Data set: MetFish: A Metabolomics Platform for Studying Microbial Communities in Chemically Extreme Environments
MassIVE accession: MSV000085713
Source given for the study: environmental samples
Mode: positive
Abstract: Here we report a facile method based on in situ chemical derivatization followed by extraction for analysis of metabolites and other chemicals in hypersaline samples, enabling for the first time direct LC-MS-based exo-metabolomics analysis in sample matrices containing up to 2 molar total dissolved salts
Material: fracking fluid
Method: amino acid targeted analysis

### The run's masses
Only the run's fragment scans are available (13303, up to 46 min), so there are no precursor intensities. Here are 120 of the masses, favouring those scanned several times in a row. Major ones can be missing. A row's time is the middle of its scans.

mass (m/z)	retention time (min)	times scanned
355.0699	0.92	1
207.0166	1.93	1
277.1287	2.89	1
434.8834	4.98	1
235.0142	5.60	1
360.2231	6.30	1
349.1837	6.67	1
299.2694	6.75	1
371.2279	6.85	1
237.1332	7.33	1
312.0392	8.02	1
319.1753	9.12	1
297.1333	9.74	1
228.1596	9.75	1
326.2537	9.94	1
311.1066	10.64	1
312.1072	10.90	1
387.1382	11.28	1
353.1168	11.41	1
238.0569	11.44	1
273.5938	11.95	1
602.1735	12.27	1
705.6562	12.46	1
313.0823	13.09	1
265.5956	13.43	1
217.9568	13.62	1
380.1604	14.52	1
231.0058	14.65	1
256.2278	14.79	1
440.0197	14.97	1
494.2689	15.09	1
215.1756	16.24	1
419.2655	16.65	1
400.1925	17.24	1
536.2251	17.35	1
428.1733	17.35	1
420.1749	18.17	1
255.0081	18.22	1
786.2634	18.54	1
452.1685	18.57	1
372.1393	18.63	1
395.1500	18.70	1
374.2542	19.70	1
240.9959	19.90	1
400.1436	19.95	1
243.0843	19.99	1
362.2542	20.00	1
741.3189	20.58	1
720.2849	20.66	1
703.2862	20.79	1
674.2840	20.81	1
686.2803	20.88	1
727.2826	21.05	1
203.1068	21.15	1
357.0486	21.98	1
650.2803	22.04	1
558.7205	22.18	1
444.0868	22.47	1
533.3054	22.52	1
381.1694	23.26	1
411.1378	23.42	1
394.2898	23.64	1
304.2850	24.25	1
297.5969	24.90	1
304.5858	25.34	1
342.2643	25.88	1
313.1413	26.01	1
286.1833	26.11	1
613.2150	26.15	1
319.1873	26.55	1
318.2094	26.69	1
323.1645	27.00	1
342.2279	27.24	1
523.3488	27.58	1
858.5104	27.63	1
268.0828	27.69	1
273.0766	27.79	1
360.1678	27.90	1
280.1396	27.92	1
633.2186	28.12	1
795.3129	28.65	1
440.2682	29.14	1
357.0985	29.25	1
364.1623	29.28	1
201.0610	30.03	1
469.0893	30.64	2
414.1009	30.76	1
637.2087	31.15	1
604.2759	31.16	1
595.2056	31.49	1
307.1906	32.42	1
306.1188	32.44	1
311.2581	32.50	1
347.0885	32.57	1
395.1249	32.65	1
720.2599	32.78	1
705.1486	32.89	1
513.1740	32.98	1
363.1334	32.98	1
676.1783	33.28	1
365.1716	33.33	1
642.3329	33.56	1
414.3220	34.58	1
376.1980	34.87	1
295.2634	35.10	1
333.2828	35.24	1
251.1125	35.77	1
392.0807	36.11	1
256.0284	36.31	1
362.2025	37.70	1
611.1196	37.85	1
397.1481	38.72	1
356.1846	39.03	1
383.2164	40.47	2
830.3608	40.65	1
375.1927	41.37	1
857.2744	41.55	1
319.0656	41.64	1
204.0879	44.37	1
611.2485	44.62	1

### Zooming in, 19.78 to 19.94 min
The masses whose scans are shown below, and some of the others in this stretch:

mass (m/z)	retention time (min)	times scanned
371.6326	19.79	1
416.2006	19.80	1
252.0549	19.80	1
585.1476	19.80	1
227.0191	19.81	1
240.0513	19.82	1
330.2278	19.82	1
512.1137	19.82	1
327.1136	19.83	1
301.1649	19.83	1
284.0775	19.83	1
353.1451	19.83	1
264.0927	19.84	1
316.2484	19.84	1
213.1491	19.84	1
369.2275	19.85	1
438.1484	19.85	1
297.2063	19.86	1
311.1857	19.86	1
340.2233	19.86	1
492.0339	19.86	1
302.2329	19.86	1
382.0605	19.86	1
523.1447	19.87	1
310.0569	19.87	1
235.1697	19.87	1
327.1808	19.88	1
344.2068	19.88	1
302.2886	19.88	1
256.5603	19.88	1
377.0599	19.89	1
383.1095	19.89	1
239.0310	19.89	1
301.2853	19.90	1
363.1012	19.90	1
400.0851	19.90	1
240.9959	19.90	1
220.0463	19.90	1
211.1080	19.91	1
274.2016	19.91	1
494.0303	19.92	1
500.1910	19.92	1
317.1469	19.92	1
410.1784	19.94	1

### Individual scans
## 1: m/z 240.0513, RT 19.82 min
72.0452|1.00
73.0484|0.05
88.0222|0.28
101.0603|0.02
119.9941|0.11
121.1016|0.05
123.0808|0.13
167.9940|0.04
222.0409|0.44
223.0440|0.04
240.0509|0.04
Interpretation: Ion C11H14NOS2+, likely [M+H]+ of C11H13NOS2; structure open. Confidence 0.92. Likely class: Benzothiazoles. This scan alone may not settle the call.
Possible structures for C11H13NOS2 [M+H]+ (probability):
3-(1,3-benzothiazol-2-ylsulfanyl)butan-2-ol, CC(O)C(C)Sc1nc2ccccc2s1, p=0.20
1-(1,3-benzothiazol-2-ylsulfanyl)butan-2-ol, CCC(O)CSc1nc2ccccc2s1, p=0.14
4-(1,3-benzothiazol-2-ylsulfanyl)butan-2-ol, CC(O)CCSc1nc2ccccc2s1, p=0.04
none of these, p=0.62
Fragment ions:
m/z 240.0509 C11H14NOS2+ precursor
m/z 222.0409 C11H12NS2+
m/z 167.9940 C7H6NS2+
m/z 123.0808 C8H11O+
m/z 121.1016 C9H13+
m/z 119.9941 C3H6NS2+
m/z 88.0222 C3H6NS+
m/z 72.0452 C3H6NO+

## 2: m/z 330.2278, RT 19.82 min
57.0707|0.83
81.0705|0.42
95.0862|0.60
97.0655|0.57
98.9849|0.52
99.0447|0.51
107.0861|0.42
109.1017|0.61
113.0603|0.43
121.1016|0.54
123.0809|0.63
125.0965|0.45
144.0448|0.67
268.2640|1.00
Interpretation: Tentative composition C17H32NO5+. Confidence 0.72.
Fragment ions:
m/z 125.0965 C8H13O+
m/z 123.0809 C8H11O+
m/z 121.1016 C9H13+
m/z 113.0603 C6H9O2+
m/z 109.1017 C8H13+
m/z 107.0861 C8H11+
m/z 99.0447 C5H7O2+
m/z 97.0655 C6H9O+
m/z 95.0862 C7H11+
m/z 81.0705 C6H9+
m/z 57.0707 C4H9+

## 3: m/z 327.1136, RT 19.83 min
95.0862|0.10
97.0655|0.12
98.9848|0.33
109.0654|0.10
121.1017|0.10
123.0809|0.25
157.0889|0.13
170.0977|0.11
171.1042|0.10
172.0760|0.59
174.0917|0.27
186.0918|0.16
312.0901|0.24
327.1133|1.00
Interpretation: Low-mass fragments fit 123.0809 C8H11O+, 121.1017 C9H13+, 109.0654 C7H9O+, 97.0655 C6H9O+, 95.0862 C7H11+.

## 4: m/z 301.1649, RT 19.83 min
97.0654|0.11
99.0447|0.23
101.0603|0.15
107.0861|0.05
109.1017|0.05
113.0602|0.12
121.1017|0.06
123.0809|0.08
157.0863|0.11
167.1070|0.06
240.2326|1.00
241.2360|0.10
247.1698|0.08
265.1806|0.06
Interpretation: Tentative composition C15H25O6+. Another ion of the same compound would help confirm this. Much of the strong signal is not assigned to this ion.

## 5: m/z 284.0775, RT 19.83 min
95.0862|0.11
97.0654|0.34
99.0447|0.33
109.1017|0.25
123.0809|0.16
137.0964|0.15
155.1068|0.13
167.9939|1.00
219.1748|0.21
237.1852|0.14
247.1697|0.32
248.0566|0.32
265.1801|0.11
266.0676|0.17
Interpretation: Ion C13H18NO2S2+, likely [M+H]+ of C13H17NO2S2; structure open. Confidence 0.80.
Fragment ions:
m/z 266.0676 C13H16NOS2+
m/z 248.0566 C13H14NS2+
m/z 167.9939 C7H6NS2+
m/z 155.1068 C9H15O2+
m/z 137.0964 C9H13O+
m/z 123.0809 C8H11O+
m/z 109.1017 C8H13+
m/z 99.0447 C5H7O2+
m/z 97.0654 C6H9O+
m/z 95.0862 C7H11+

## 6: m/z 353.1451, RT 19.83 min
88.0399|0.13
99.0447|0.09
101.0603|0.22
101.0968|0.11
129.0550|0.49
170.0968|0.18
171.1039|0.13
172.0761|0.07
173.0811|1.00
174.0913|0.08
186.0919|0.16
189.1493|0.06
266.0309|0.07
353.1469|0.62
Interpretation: Tentative composition C14H25O10+. Confidence 0.59.
Fragment ions:
m/z 353.1469 C14H25O10+ precursor
m/z 189.1493 C10H21O3+
m/z 173.0811 C8H13O4+
m/z 129.0550 C6H9O3+
m/z 101.0968 C6H13O+
m/z 101.0603 C5H9O2+
m/z 99.0447 C5H7O2+

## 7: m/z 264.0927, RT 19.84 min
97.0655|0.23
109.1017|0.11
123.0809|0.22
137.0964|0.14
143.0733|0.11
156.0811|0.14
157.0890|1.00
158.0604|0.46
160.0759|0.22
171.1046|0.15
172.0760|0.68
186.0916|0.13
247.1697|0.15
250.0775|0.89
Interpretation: No confident match or formula.

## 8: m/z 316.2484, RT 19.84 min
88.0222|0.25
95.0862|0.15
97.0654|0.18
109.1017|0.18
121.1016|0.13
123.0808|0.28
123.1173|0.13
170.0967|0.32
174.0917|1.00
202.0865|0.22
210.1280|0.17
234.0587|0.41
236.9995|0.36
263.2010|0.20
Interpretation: Ion C17H34NO4+, likely [M+NH4]+ of C17H30O4; structure open. Much of the strong signal is not assigned to this ion.

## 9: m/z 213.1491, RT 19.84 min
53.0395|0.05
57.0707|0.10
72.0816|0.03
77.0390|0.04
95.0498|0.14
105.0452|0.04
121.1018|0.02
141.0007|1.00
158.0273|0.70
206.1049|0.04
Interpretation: Ion C12H21O3+, likely [M+H]+ of C12H20O3; structure open. Much of the strong signal is not assigned to this ion.

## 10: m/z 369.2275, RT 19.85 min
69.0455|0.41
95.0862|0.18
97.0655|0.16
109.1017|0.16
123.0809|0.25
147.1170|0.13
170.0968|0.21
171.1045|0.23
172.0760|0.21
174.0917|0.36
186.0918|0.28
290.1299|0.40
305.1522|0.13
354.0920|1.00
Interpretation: Low-mass fragments fit 147.1170 C11H15+, 123.0809 C8H11O+, 109.1017 C8H13+, 97.0655 C6H9O+, 95.0862 C7H11+, 69.0455 C3H5N2+.

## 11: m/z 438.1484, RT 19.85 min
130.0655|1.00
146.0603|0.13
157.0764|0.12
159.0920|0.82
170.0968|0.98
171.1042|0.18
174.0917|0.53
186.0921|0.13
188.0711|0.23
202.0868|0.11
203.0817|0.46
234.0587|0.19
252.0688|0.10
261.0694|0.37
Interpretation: Tentatively CN(C)c1cccc2c(S(=O)(=O)NC(Cc3c[nH]c4ccccc34)C(=O)O)cccc12 (C23H23N3O4S, [M+H]+). Confidence 0.59.
Possible structures for C23H23N3O4S [M+H]+ (probability):
CN(C)c1cccc2c(S(=O)(=O)NC(Cc3c[nH]c4ccccc34)C(=O)O)cccc12, p=0.59
none of these, p=0.41
Fragment ions:
m/z 234.0587 C12H12NO2S+
m/z 203.0817 C11H11N2O2+
m/z 202.0868 C12H12NO2+
m/z 188.0711 C11H10NO2+
m/z 186.0921 C12H12NO+
m/z 159.0920 C10H11N2+
m/z 157.0764 C10H9N2+
m/z 146.0603 C9H8NO+
m/z 130.0655 C9H8N+

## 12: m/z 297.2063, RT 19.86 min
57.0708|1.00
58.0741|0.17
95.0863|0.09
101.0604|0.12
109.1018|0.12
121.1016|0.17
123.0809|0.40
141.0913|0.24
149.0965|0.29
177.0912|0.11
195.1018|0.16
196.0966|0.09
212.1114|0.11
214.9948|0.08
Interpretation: Tentative composition C17H29O4+. Confidence 0.67.
Possible structures for C17H28O4 [M+H]+ (probability):
10-Deoxymethynolide, CCC1OC(=O)C(C)C(O)C(C)CC(C)C(=O)C=CC1C, p=0.08
5,6-Dihydrocineromycin B, CC1=CCCC(C)C(C)OC(=O)C=CC(C)(O)CCC1O, p=0.03
none of these, p=0.89
Fragment ions:
m/z 195.1018 C11H15O3+
m/z 149.0965 C10H13O+
m/z 141.0913 C8H13O2+
m/z 123.0809 C8H11O+
m/z 121.1016 C9H13+
m/z 109.1018 C8H13+
m/z 101.0604 C5H9O2+
m/z 95.0863 C7H11+
m/z 57.0708 C4H9+

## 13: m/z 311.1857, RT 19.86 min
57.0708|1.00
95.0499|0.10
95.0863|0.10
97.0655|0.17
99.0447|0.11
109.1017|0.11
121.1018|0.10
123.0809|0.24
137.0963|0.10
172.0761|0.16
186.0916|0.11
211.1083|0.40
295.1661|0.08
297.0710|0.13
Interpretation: Tentative composition C17H27O5+. Confidence 0.79.
Fragment ions:
m/z 137.0963 C9H13O+
m/z 123.0809 C8H11O+
m/z 121.1018 C9H13+
m/z 109.1017 C8H13+
m/z 99.0447 C5H7O2+
m/z 97.0655 C6H9O+
m/z 95.0863 C7H11+
m/z 95.0499 C6H7O+
m/z 57.0708 C4H9+

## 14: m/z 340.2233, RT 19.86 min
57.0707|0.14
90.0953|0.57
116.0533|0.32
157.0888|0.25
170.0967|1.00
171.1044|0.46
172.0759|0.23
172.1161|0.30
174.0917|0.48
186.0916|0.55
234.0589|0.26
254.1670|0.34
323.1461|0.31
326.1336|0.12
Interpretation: Low-mass fragments fit 57.0707 C4H9+.

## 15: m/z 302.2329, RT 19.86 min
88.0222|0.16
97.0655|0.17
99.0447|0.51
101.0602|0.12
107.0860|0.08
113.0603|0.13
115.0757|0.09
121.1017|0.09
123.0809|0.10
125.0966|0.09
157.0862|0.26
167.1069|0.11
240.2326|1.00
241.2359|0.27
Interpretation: The ion is C16H32NO4+. Confidence 0.99.
Fragment ions:
m/z 240.2326 C15H30NO+
m/z 157.0862 C8H13O3+
m/z 125.0966 C8H13O+
m/z 123.0809 C8H11O+
m/z 121.1017 C9H13+
m/z 115.0757 C6H11O2+
m/z 113.0603 C6H9O2+
m/z 107.0860 C8H11+
m/z 101.0602 C5H9O2+
m/z 99.0447 C5H7O2+
m/z 97.0655 C6H9O+

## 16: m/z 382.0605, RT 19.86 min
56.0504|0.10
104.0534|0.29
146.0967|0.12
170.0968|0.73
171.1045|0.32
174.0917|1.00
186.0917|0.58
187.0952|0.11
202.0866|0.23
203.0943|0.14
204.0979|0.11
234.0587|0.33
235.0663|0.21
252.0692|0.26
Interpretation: Tentative formulas, best first: C16H16NO8S+, score 0.57. Under C16H16NO8S+: fragments: 252.0692 C12H14NO3S+, 234.0587 C12H12NO2S+, 202.0866 C12H12NO2+, 186.0917 C12H12NO+, 146.0967 C10H12N+, 104.0534 C4H10NS+, 56.0504 C3H6N+.

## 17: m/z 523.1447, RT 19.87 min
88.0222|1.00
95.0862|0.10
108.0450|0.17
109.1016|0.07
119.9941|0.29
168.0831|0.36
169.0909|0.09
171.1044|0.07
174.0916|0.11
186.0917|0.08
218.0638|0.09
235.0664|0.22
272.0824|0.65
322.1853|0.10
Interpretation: Likely Dansylamide, CN(C)c1cccc2c(S(N)(=O)=O)cccc12 (C12H14N2O2S, [2M+Na]+). Another ion of the same compound would help confirm this. Confidence 0.88.
Fragment ions:
m/z 218.0638 C12H12NOS+
m/z 186.0917 C12H12NO+
m/z 168.0831 C7H15NNaS+
m/z 119.9941 C3H6NS2+
m/z 109.1016 C8H13+
m/z 108.0450 C6H6NO+
m/z 95.0862 C7H11+
m/z 88.0222 C3H6NS+

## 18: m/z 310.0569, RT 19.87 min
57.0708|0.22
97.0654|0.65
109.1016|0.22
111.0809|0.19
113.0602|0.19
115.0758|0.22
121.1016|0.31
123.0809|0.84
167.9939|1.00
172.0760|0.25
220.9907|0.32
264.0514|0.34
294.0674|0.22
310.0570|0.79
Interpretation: Tentative formulas, best first: C13H12NO8+, score 0.87; C14H16NO3S2+, score 0.13. Losses from the precursor: CH2O2 to 264.0514. Low-mass fragments fit 113.0602 C6H9O2+, 97.0654 C6H9O+, 57.0708 C4H9+.

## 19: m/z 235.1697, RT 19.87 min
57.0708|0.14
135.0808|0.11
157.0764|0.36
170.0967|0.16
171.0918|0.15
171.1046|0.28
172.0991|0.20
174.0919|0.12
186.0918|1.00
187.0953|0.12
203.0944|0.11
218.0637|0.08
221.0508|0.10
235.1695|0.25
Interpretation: Ion C15H23O2+, likely [M+H]+ of C15H22O2; structure open. Much of the strong signal is not assigned to this ion.

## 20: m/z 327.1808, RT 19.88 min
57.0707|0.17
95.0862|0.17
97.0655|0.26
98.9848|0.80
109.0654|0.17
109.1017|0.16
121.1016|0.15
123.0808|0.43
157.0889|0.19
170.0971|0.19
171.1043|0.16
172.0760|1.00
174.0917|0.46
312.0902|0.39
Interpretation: Tentative composition C17H27O6+. Another ion of the same compound would help confirm this. Much of the strong signal is not assigned to this ion.

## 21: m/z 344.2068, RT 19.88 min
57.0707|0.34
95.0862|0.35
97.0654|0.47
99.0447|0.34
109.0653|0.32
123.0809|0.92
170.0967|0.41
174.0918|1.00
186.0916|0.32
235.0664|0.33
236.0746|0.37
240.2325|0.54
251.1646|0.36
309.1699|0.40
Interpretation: Tentative composition C17H30NO6+. Confidence 0.72.
Fragment ions:
m/z 309.1699 C17H25O5+
m/z 251.1646 C15H23O3+
m/z 186.0916 C12H12NO+
m/z 123.0809 C8H11O+
m/z 109.0653 C7H9O+
m/z 99.0447 C5H7O2+
m/z 97.0654 C6H9O+
m/z 95.0862 C7H11+
m/z 57.0707 C4H9+

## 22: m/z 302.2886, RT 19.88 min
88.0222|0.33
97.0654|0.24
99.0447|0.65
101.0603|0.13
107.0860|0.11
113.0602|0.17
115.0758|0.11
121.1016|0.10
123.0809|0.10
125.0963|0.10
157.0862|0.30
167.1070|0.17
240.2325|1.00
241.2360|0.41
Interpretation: Ion C17H37N2O2+, likely [M+H]+ of C17H36N2O2; structure open. What was isolated is the M+1 isotope of that ion. Confidence 0.75.

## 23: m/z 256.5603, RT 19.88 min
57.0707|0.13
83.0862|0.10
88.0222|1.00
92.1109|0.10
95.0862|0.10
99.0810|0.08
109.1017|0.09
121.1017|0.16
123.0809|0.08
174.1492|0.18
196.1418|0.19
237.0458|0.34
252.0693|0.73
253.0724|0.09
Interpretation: Not annotated.

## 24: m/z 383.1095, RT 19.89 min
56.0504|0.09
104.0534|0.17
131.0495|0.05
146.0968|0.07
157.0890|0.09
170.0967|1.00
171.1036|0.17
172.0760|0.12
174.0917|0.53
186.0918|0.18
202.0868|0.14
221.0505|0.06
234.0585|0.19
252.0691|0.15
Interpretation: Tentatively CSCCC(NS(=O)(=O)c1cccc2c(N(C)C)cccc12)C(=O)O (C17H22N2O4S2, [M+H]+). Confidence 0.59.
Possible structures for C17H22N2O4S2 [M+H]+ (probability):
CSCCC(NS(=O)(=O)c1cccc2c(N(C)C)cccc12)C(=O)O, p=0.59
none of these, p=0.41
Fragment ions:
m/z 234.0585 C12H12NO2S+
m/z 202.0868 C12H12NO2+
m/z 186.0918 C12H12NO+
m/z 172.0760 C11H10NO+
m/z 146.0968 C10H12N+
m/z 131.0495 C9H7O+
m/z 104.0534 C4H10NS+
m/z 56.0504 C3H6N+

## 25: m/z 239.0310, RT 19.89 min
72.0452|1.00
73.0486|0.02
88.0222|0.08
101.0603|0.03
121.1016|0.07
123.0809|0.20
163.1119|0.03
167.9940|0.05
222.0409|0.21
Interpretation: Ion C10H11N2OS2+, likely [M+H]+ of C10H10N2OS2; structure open. Confidence 0.79.
Possible structures for C10H10N2OS2 [M+H]+ (probability):
S-(1,3-benzothiazol-2-yl) N,N-dimethylcarbamothioate, CN(C)C(=O)Sc1nc2ccccc2s1, p=0.36
none of these, p=0.64
Fragment ions:
m/z 167.9940 C7H6NS2+
m/z 88.0222 C3H6NS+
m/z 72.0452 C3H6NO+

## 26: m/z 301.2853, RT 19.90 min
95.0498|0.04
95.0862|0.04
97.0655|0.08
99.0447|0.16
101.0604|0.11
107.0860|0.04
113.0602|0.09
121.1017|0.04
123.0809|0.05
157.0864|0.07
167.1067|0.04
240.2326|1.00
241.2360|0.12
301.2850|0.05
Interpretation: Ion C17H37N2O2+, likely [M+H]+ of C17H36N2O2; structure open. Confidence 0.81.
Fragment ions:
m/z 301.2850 C17H37N2O2+ precursor
m/z 240.2326 C15H30NO+
m/z 123.0809 C8H11O+
m/z 121.1017 C9H13+
m/z 113.0602 C6H9O2+
m/z 101.0604 C5H9O2+
m/z 99.0447 C5H7O2+
m/z 97.0655 C6H9O+

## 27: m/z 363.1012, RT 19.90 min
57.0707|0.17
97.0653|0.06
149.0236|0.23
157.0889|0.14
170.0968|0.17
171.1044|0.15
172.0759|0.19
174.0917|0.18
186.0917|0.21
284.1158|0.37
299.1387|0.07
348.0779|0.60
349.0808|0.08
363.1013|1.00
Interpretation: Tentative composition C17H19N2O5S+. Confidence 0.72.
Possible structures (probability):
CN(C)c1cccc2c(S(=O)(=O)N3C(=O)CCC3C(=O)O)cccc12 as [M+H]+ (in silico), p=0.06
CN(C)c1cccc2c(S(=O)(=O)NC(CCC(=O)O)C(=O)O)cccc12 as [M+H-H2O]+, p=0.05
none of these, p=0.89
Fragment ions:
m/z 363.1013 C17H19N2O5S+ precursor
m/z 348.0779 C16H16N2O5S+•
m/z 284.1158 C16H16N2O3+•
m/z 186.0917 C12H12NO+
m/z 172.0759 C11H10NO+
m/z 157.0889 C11H11N+•
m/z 149.0236 C8H5O3+
m/z 97.0653 C6H9O+
m/z 57.0707 C4H9+

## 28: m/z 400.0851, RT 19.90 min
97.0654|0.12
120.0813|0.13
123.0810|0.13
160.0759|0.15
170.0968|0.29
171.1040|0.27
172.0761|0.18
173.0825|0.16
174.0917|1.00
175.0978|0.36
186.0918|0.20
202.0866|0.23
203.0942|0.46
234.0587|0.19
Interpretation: Low-mass fragments fit 123.0810 C8H11O+, 120.0813 C8H10N+, 97.0654 C6H9O+.

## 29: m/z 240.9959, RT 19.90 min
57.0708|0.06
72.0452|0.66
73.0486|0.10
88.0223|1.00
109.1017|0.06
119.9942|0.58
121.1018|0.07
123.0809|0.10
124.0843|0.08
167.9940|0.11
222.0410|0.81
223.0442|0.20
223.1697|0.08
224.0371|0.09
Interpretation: Not annotated.

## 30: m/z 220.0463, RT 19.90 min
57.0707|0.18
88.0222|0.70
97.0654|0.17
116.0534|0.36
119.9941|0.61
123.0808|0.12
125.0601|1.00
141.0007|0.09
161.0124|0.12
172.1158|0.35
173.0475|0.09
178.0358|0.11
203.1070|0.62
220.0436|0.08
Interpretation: Tentative composition C8H14NO2S2+. Confidence 0.57.
Fragment ions:
m/z 178.0358 C6H12NOS2+
m/z 141.0007 C6H5O2S+
m/z 125.0601 C7H9O2+
m/z 123.0808 C8H11O+
m/z 119.9941 C3H6NS2+
m/z 116.0534 C5H10NS+
m/z 97.0654 C6H9O+
m/z 88.0222 C3H6NS+
m/z 57.0707 C4H9+

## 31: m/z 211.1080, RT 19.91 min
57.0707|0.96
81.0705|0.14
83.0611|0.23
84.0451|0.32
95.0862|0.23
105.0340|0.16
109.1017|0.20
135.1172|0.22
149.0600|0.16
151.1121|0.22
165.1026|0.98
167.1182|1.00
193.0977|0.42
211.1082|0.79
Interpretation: The ion is C10H15N2O3+. Confidence 0.98.
Fragment ions:
m/z 211.1082 C10H15N2O3+ precursor
m/z 193.0977 C10H13N2O2+
m/z 167.1182 C9H15N2O+
m/z 165.1026 C9H13N2O+
m/z 149.0600 C9H9O2+
m/z 109.1017 C8H13+
m/z 105.0340 C7H5O+
m/z 95.0862 C7H11+
m/z 84.0451 C4H6NO+
m/z 83.0611 C4H7N2+
m/z 81.0705 C6H9+
m/z 57.0707 C4H9+

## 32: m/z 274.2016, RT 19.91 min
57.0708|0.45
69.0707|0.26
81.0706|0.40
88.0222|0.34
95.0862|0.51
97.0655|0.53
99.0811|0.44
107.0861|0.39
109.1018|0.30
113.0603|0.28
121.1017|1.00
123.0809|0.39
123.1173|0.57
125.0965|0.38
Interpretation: The ion is C14H28NO4+. Confidence 0.99.
Fragment ions:
m/z 125.0965 C8H13O+
m/z 123.1173 C9H15+
m/z 123.0809 C8H11O+
m/z 121.1017 C9H13+
m/z 113.0603 C6H9O2+
m/z 109.1018 C8H13+
m/z 107.0861 C8H11+
m/z 99.0811 C6H11O+
m/z 97.0655 C6H9O+
m/z 95.0862 C7H11+
m/z 81.0706 C6H9+
m/z 69.0707 C5H9+
m/z 57.0708 C4H9+

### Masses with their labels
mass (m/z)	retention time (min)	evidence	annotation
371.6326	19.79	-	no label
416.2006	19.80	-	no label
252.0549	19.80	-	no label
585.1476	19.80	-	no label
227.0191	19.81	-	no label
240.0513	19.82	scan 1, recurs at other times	probably C11H13NOS2 [M+H]+ (perhaps background, or a peak's tail)
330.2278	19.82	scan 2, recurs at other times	tentatively C17H32NO5+ (perhaps background, or a peak's tail)
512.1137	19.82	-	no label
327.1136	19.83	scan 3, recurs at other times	no label (perhaps background, or a peak's tail)
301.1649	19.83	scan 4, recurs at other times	tentatively C15H25O6+ (the spectrum may be mixed) (perhaps background, or a peak's tail)
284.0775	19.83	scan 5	probably C13H17NO2S2 [M+H]+
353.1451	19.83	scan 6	tentatively C14H25O10+
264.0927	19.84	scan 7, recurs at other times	no label (perhaps background, or a peak's tail)
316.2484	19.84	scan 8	probably C17H30O4 [M+NH4]+ (the spectrum may be mixed)
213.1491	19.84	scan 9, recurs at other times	probably C12H20O3 [M+H]+ (the spectrum may be mixed) (perhaps background, or a peak's tail)
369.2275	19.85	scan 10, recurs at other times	no label (perhaps background, or a peak's tail)
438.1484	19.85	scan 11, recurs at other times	tentatively CN(C)c1cccc2c(S(=O)(=O)NC(Cc3c[nH]c4ccccc34)C(=O)O)cccc12, C23H23N3O4S [M+H]+ (perhaps background, or a peak's tail)
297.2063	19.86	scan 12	tentatively C17H29O4+
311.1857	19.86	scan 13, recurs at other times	tentatively C17H27O5+ (perhaps background, or a peak's tail)
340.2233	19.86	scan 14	no label
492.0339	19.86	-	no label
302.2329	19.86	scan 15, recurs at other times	C16H32NO4+ (perhaps background, or a peak's tail)
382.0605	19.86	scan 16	no label
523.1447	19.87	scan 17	likely Dansylamide, C12H14N2O2S [2M+Na]+
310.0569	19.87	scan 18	no label
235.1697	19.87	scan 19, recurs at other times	probably C15H22O2 [M+H]+ (the spectrum may be mixed) (perhaps background, or a peak's tail)
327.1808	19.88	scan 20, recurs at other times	tentatively C17H27O6+ (the spectrum may be mixed) (perhaps background, or a peak's tail)
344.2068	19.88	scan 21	tentatively C17H30NO6+
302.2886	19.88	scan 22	perhaps an isotope peak of C17H37N2O2+
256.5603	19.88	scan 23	no label
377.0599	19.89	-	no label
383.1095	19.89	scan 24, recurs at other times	tentatively CSCCC(NS(=O)(=O)c1cccc2c(N(C)C)cccc12)C(=O)O, C17H22N2O4S2 [M+H]+ (perhaps background, or a peak's tail)
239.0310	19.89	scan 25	probably C10H10N2OS2 [M+H]+
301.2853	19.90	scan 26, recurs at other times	probably C17H36N2O2 [M+H]+ (perhaps background, or a peak's tail)
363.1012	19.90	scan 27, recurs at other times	tentatively C17H19N2O5S+ (perhaps background, or a peak's tail)
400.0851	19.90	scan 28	no label
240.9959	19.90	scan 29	no label
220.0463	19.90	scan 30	tentatively C8H14NO2S2+
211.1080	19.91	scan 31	C10H15N2O3+
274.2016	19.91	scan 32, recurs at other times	C14H28NO4+ (perhaps background, or a peak's tail)
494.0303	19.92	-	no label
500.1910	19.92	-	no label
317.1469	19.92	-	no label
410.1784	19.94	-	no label